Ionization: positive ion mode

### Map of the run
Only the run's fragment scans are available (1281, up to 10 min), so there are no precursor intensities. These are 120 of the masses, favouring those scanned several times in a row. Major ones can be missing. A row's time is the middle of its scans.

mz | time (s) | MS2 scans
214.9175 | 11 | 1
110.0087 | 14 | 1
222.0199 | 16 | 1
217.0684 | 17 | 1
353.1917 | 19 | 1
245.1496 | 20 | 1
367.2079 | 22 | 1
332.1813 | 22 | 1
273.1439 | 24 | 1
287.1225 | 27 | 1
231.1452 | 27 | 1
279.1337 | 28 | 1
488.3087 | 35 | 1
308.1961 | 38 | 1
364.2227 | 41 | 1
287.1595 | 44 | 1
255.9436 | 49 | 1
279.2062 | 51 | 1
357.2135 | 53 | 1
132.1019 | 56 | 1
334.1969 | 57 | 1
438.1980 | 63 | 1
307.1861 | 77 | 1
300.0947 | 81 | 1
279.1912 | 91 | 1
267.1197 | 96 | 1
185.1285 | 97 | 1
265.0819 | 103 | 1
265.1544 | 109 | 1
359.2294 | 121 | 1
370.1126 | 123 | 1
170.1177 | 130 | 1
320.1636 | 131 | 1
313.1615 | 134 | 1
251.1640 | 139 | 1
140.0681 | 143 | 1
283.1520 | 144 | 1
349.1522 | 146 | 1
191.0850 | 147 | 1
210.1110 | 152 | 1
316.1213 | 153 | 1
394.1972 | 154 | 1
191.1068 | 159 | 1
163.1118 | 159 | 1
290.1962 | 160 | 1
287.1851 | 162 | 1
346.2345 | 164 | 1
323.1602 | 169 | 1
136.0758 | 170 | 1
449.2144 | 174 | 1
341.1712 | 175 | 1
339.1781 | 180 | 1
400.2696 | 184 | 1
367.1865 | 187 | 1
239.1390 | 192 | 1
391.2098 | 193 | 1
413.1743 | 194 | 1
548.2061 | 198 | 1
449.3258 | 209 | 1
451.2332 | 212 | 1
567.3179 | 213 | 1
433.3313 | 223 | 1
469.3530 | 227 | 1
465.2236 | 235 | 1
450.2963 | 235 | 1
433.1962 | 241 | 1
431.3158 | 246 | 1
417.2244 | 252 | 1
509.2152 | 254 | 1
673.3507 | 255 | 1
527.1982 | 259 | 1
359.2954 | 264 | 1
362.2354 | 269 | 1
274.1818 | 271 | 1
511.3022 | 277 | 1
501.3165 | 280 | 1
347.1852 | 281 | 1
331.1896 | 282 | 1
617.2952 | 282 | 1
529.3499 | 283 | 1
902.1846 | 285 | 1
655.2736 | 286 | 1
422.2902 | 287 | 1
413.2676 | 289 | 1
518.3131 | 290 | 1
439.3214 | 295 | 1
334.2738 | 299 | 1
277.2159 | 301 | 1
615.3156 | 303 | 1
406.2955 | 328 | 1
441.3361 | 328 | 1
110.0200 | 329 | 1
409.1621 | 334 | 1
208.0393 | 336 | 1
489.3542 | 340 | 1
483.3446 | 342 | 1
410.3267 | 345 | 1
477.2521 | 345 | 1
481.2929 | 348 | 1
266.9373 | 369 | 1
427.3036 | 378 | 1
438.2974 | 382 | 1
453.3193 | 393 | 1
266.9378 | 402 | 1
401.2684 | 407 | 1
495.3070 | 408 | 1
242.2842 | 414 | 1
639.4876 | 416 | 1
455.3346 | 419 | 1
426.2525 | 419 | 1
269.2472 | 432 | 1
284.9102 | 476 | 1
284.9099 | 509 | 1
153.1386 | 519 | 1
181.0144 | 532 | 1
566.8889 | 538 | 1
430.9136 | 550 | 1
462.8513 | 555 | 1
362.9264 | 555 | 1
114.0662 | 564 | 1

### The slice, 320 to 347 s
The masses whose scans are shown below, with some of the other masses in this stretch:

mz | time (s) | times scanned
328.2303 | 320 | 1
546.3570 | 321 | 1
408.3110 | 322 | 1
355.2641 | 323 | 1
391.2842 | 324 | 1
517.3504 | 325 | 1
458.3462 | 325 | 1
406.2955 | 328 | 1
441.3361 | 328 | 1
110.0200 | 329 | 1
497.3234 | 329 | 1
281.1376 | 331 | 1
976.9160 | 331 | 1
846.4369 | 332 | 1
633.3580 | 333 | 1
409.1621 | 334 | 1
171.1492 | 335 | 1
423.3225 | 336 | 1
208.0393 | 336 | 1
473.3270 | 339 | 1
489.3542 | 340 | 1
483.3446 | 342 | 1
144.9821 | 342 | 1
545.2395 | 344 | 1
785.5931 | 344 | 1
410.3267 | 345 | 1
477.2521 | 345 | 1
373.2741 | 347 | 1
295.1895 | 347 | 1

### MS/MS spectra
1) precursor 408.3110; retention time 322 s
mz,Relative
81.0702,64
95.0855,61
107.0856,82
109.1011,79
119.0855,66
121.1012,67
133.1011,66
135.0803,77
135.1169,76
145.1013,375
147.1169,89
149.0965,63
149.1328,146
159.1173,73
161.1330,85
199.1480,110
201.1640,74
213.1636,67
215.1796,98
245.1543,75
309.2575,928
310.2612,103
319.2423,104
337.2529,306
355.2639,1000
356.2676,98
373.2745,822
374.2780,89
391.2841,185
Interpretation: C24H38O4, [M+NH4]+: 12-Ketolithocholic acid or an isomer (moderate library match). C(CC(=O)O)C(C)C1CCC2C3CCC4CC(O)CCC4(C)C3CC(=O)C12C.
Fragment ions: 81.0702 = C6H9+; 95.0855 = C7H11+; 107.0856 = C8H11+; 109.1011 = C8H13+; 119.0855 = C9H11+; 121.1012 = C9H13+; 133.1011 = C10H13+; 135.1169 = C10H15+; 145.1013 = C11H13+; 147.1169 = C11H15+; 149.1328 = C11H17+; 159.1173 = C12H15+; 161.1330 = C12H17+; 199.1480 = C15H19+; 201.1640 = C15H21+; 213.1636 = C16H21+; 215.1796 = C16H23+; 309.2575 = C23H33+; 337.2529 = C24H33O+; 355.2639 = C24H35O2+ (2 H2O + NH3 lost); 373.2745 = C24H37O3+ (H2O + NH3 lost); 391.2841 = C24H39O4+ (NH3 lost)

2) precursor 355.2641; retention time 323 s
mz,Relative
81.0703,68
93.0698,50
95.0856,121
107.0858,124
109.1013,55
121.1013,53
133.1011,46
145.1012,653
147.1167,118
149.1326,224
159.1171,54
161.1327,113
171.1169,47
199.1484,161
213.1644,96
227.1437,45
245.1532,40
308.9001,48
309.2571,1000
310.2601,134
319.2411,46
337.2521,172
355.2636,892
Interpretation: Elutes with scan 1, and together they fit one molecule, C24H38O4, as [M+NH4]+ there and [M+H-2H2O]+ here. That would make the ion C24H35O2+.
Fragment ions: 81.0703 = C6H9+; 93.0698 = C7H9+; 95.0856 = C7H11+; 107.0858 = C8H11+; 109.1013 = C8H13+; 121.1013 = C9H13+; 133.1011 = C10H13+; 145.1012 = C11H13+; 147.1167 = C11H15+; 149.1326 = C11H17+; 159.1171 = C12H15+; 161.1327 = C12H17+; 171.1169 = C13H15+; 199.1484 = C15H19+; 213.1644 = C16H21+; 227.1437 = C16H19O+; 245.1532 = C16H21O2+; 309.2571 = C23H33+ (CH2O2 lost); 319.2411 = C24H31+ (2 H2O lost); 337.2521 = C24H33O+ (H2O lost); 355.2636 = C24H35O2+ (precursor)

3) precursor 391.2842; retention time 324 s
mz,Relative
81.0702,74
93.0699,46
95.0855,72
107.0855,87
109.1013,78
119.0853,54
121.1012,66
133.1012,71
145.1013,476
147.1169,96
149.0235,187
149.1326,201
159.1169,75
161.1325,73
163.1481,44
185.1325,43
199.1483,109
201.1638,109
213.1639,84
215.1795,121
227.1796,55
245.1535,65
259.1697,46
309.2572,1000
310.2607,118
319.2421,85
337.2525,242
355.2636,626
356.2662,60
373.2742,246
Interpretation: C24H38O4, seen as [M+H]+. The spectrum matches 12-Ketolithocholic acid, CC(CCC(=O)O)C1CCC2C3CCC4CC(O)CCC4(C)C3CC(=O)C12C (MSI level 2).
Fragment ions: 81.0702 = C6H9+; 93.0699 = C7H9+; 95.0855 = C7H11+; 107.0855 = C8H11+; 109.1013 = C8H13+; 119.0853 = C9H11+; 121.1012 = C9H13+; 133.1012 = C10H13+; 145.1013 = C11H13+; 147.1169 = C11H15+; 149.1326 = C11H17+; 159.1169 = C12H15+; 161.1325 = C12H17+; 163.1481 = C12H19+; 185.1325 = C14H17+; 199.1483 = C15H19+; 201.1638 = C15H21+; 213.1639 = C16H21+; 215.1795 = C16H23+; 227.1796 = C17H23+; 245.1535 = C16H21O2+; 259.1697 = C17H23O2+; 309.2572 = C23H33+; 319.2421 = C24H31+; 337.2525 = C24H33O+ (3 H2O lost); 355.2636 = C24H35O2+ (2 H2O lost); 373.2742 = C24H37O3+ (H2O lost)

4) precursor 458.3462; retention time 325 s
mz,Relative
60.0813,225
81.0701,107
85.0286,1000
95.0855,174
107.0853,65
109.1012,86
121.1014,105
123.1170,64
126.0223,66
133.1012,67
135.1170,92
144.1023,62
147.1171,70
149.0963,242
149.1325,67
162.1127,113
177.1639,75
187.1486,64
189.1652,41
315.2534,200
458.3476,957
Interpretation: Fragments are those of a acylcarnitine. Mass fits CAR 18:1;O2, C25H47NO6, as [M+H]+.
Fragment ions: 60.0813 = C3H10N+; 81.0701 = C6H9+; 85.0286 = C4H5O2+; 95.0855 = C7H11+; 107.0853 = C8H11+; 109.1012 = C8H13+; 121.1014 = C9H13+; 123.1170 = C9H15+; 133.1012 = C10H13+; 135.1170 = C10H15+; 144.1023 = C7H14NO2+; 147.1171 = C11H15+; 149.0963 = C10H13O+; 149.1325 = C11H17+; 162.1127 = C7H16NO3+; 177.1639 = C13H21+; 187.1486 = C14H19+; 315.2534 = C18H35O4+; 458.3476 = C25H48NO6+ (precursor)

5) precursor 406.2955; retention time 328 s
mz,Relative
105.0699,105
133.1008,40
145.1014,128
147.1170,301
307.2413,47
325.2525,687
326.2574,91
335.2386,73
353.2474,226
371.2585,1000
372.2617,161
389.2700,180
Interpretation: Ion formula C24H40NO4+; adduct and structure open. (p = 1.00).
Fragment ions: 105.0699 = C8H9+; 133.1008 = C10H13+; 145.1014 = C11H13+; 147.1170 = C11H15+; 307.2413 = C23H31+; 325.2525 = C23H33O+; 335.2386 = C24H31O+; 353.2474 = C24H33O2+ (2 H2O + NH3 lost); 371.2585 = C24H35O3+ (H2O + NH3 lost); 389.2700 = C24H37O4+ (NH3 lost)

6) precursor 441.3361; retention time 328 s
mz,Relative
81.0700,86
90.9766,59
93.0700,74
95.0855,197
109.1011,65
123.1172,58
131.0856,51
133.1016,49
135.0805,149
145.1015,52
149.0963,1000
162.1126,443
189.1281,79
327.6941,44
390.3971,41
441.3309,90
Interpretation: Ion formula C29H45O3+; adduct and structure open. (p = 0.96).
Fragment ions: 81.0700 = C6H9+; 93.0700 = C7H9+; 95.0855 = C7H11+; 109.1011 = C8H13+; 123.1172 = C9H15+; 131.0856 = C10H11+; 133.1016 = C10H13+; 135.0805 = C9H11O+; 145.1015 = C11H13+; 149.0963 = C10H13O+; 189.1281 = C13H17O+

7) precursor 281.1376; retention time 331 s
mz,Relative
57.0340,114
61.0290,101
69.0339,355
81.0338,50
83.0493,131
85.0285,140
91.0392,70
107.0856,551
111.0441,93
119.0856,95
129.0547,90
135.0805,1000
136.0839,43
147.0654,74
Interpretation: Ion formula C15H21O5+; adduct and structure open. (p = 1.00).
Fragment ions: 57.0340 = C3H5O+; 61.0290 = C2H5O2+; 69.0339 = C4H5O+; 81.0338 = C5H5O+; 83.0493 = C5H7O+; 85.0285 = C4H5O2+; 91.0392 = C3H7O3+; 107.0856 = C8H11+; 111.0441 = C6H7O2+; 119.0856 = C9H11+; 129.0547 = C6H9O3+; 135.0805 = C9H11O+; 147.0654 = C6H11O4+
Ranked candidates for C15H22O6 [M+H-H2O]+: Cc1ccc(C2OC(CO)C(O)C(C(O)CO)O2)cc1C, p=27%; Cc1ccc(C2OCC(O)C(C(O)C(O)CO)O2)cc1C, p=9%; Cc1ccc(C2OCC(O)C(C(O)C(O)CO)O2)c(C)c1, p=7%; not listed, p=57%

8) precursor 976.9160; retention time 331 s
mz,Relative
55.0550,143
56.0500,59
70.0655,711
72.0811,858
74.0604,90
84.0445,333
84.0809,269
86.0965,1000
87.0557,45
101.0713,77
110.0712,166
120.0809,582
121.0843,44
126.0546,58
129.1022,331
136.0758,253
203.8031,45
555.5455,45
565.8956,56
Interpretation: By mass alone: 136.0758 C8H10NO+, 129.1022 C6H13N2O+, 120.0809 C8H10N+, 110.0712 C5H8N3+, 101.0713 C4H9N2O+, 86.0965 C5H12N+, 84.0809 C5H10N+, 84.0445 C4H6NO+, 74.0604 C3H8NO+, 72.0811 C4H10N+, 70.0655 C4H8N+, 56.0500 C3H6N+.

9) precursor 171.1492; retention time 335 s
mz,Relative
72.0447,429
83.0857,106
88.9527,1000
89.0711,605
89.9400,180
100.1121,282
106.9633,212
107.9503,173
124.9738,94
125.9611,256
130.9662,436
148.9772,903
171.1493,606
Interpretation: Likely formula C9H18N2O ([M+H]+, ion C9H19N2O+). Much of the strong signal is not assigned to this ion.

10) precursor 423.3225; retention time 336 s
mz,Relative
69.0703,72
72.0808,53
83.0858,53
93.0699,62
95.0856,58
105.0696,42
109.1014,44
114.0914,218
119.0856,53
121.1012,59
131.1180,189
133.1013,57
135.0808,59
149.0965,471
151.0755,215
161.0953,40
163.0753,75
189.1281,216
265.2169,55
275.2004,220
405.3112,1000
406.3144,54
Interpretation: Ion formula C24H43N2O4+; adduct and structure open. (p = 0.92).
Fragment ions: 69.0703 = C5H9+; 72.0808 = C4H10N+; 83.0858 = C6H11+; 93.0699 = C7H9+; 95.0856 = C7H11+; 105.0696 = C8H9+; 109.1014 = C8H13+; 114.0914 = C6H12NO+; 119.0856 = C9H11+; 121.1012 = C9H13+; 131.1180 = C6H15N2O+; 133.1013 = C10H13+; 135.0808 = C9H11O+; 149.0965 = C10H13O+; 151.0755 = C9H11O2+; 161.0953 = C11H13O+; 163.0753 = C10H11O2+; 189.1281 = C13H17O+; 265.2169 = C17H29O2+; 275.2004 = C18H27O2+; 405.3112 = C24H41N2O3+ (H2O lost)

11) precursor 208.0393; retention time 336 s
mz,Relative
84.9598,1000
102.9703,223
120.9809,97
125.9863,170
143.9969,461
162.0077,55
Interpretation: Probably not a sample metabolite as such: calcium adduct ion, CaC7H10N3O2+. (p = 0.80)

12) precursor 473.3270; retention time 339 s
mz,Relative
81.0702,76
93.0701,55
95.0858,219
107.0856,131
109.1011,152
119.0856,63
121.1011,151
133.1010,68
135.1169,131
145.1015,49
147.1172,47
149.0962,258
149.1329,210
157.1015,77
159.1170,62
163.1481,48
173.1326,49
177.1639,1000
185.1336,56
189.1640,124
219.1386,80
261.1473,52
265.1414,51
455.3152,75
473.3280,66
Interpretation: Ion formula C29H45O5+; adduct and structure open. (p = 1.00).
Fragment ions: 81.0702 = C6H9+; 93.0701 = C7H9+; 95.0858 = C7H11+; 107.0856 = C8H11+; 109.1011 = C8H13+; 119.0856 = C9H11+; 121.1011 = C9H13+; 133.1010 = C10H13+; 135.1169 = C10H15+; 145.1015 = C11H13+; 147.1172 = C11H15+; 149.0962 = C10H13O+; 149.1329 = C11H17+; 157.1015 = C12H13+; 159.1170 = C12H15+; 163.1481 = C12H19+; 173.1326 = C13H17+; 177.1639 = C13H21+; 185.1336 = C14H17+; 189.1640 = C14H21+; 219.1386 = C14H19O2+; 455.3152 = C29H43O4+ (H2O lost); 473.3280 = C29H45O5+ (precursor)

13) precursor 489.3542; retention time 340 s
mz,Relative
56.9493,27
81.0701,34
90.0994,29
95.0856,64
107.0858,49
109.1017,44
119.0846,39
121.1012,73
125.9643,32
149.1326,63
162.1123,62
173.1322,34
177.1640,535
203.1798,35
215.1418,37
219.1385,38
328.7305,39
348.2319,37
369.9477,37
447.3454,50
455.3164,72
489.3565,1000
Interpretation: By mass alone: 173.1322 C13H17+, 162.1123 C7H16NO3+, 149.1326 C11H17+, 121.1012 C9H13+, 109.1017 C8H13+, 107.0858 C8H11+, 95.0856 C7H11+, 81.0701 C6H9+.

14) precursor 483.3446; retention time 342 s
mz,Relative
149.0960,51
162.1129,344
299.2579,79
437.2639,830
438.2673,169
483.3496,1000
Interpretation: By mass alone: 162.1129 C7H16NO3+, 149.0960 C10H13O+.

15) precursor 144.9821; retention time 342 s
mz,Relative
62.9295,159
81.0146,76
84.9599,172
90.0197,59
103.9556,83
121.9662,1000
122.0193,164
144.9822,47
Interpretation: Likely inorganic or metal-containing ion. (p = 0.80)

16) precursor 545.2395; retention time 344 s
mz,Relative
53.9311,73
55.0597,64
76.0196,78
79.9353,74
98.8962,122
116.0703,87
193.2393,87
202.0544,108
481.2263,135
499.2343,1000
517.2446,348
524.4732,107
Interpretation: Mass differences fit CO to 517.2446, CH2O2 to 499.2343. By mass alone: 116.0703 C5H10NO2+.

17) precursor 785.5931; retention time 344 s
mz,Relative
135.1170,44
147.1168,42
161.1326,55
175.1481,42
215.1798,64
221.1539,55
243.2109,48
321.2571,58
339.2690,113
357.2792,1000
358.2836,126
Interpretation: Ion formula C48H81O8+; adduct and structure open. (p = 1.00).
Fragment ions: 135.1170 = C10H15+; 147.1168 = C11H15+; 161.1326 = C12H17+; 175.1481 = C13H19+; 215.1798 = C16H23+; 221.1539 = C14H21O2+; 243.2109 = C18H27+; 321.2571 = C24H33+; 339.2690 = C24H35O+; 357.2792 = C24H37O2+

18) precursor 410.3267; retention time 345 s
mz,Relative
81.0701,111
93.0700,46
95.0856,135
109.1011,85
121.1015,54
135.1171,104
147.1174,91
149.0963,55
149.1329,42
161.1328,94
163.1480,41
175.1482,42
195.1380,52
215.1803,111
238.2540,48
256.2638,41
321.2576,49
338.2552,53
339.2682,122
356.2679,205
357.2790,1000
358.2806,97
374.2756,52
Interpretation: Likely formula C24H40O4 ([M+NH4]+, ion C24H44NO4+). (p = 0.99).
Fragment ions: 81.0701 = C6H9+; 93.0700 = C7H9+; 95.0856 = C7H11+; 109.1011 = C8H13+; 121.1015 = C9H13+; 135.1171 = C10H15+; 147.1174 = C11H15+; 149.0963 = C10H13O+; 149.1329 = C11H17+; 161.1328 = C12H17+; 163.1480 = C12H19+; 175.1482 = C13H19+; 195.1380 = C12H19O2+; 215.1803 = C16H23+; 238.2540 = C16H32N+; 256.2638 = C16H34NO+; 321.2576 = C24H33+; 339.2682 = C24H35O+; 357.2790 = C24H37O2+ (2 H2O + NH3 lost)
Ranked candidates for C24H40O4 [M+NH4]+: Hyodeoxycholic acid, CC(CCC(=O)O)C1CCC2C3CC(O)C4CC(O)CCC4(C)C3CCC12C, p=20%; Deoxycholic acid, CC(CCC(=O)O)C1CCC2C3CCC4CC(O)CCC4(C)C3CC(O)C12C, p=13%; CC(CCC(=O)O)C1CCC2C3CCC4CC(O)CCC4(C)C3C(O)CC12C, p=11%; 1beta,3alpha-Dihydroxy-5beta-cholan-24-oic Acid, CC(CCC(=O)O)C1CCC2C3CCC4CC(O)CC(O)C4(C)C3CCC12C, p=7%; ChenoDeoxyCholic acid, CC(CCC(=O)O)C1CCC2C3C(O)CC4CC(O)CCC4(C)C3CCC12C, p=6%; not listed, p=43%

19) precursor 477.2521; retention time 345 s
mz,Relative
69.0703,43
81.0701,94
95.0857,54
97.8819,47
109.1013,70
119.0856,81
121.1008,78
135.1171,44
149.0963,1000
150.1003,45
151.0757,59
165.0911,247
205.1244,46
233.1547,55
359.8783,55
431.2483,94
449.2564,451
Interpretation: Mass differences fit CO to 449.2564. By mass alone: 151.0757 C9H11O2+, 149.0963 C10H13O+, 121.1008 C9H13+, 119.0856 C9H11+, 109.1013 C8H13+, 95.0857 C7H11+, 81.0701 C6H9+. Candidate ion formulas, none certain: C25H38N2O5P+, score 0.25.

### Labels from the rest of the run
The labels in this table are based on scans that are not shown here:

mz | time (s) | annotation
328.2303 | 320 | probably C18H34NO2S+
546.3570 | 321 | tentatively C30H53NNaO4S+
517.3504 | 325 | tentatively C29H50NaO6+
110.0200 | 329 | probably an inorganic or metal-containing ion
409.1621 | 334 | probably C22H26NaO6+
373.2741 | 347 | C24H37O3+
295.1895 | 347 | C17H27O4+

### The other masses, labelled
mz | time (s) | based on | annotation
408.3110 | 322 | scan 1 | tentatively 12-Ketolithocholic acid or an isomer, C24H38O4 [M+NH4]+
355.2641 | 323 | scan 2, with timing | probably [M+H-2H2O]+ of the molecule that gives 408.3110 (tentatively 12-Ketolithocholic acid or an isomer)
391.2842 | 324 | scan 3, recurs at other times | putatively 12-Ketolithocholic acid, C24H38O4 [M+H]+ (perhaps background, or a peak's tail)
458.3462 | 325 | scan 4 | CAR 18:1;O2, C25H47NO6 [M+H]+
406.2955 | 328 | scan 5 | C24H40NO4+
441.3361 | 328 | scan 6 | C29H45O3+
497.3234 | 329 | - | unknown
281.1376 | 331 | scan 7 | C15H21O5+
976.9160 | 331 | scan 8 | unknown
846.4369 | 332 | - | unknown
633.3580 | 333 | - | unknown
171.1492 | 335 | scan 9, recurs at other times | probably C9H18N2O [M+H]+ (the spectrum may be mixed) (perhaps background, or a peak's tail)
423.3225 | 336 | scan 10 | C24H43N2O4+
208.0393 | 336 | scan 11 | probably a calcium adduct ion
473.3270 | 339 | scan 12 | C29H45O5+
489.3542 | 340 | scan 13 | unknown
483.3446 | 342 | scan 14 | unknown
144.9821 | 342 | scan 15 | probably an inorganic or metal-containing ion
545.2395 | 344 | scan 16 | unknown
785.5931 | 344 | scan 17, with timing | probably [2M+H]+ of the molecule that gives 410.3267 (C24H40O4)
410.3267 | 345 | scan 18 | probably C24H40O4 [M+NH4]+
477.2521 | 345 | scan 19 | unknown

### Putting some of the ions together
- At 322 s, 2 masses probably come from one molecule, tentatively 12-Ketolithocholic acid or an isomer (C24H38O4): 408.3110 [M+NH4]+ and 355.2641 [M+H-2H2O]+.
- At 345 s, 2 masses probably come from one molecule, C24H40O4: 410.3267 [M+NH4]+ and 785.5931 [2M+H]+.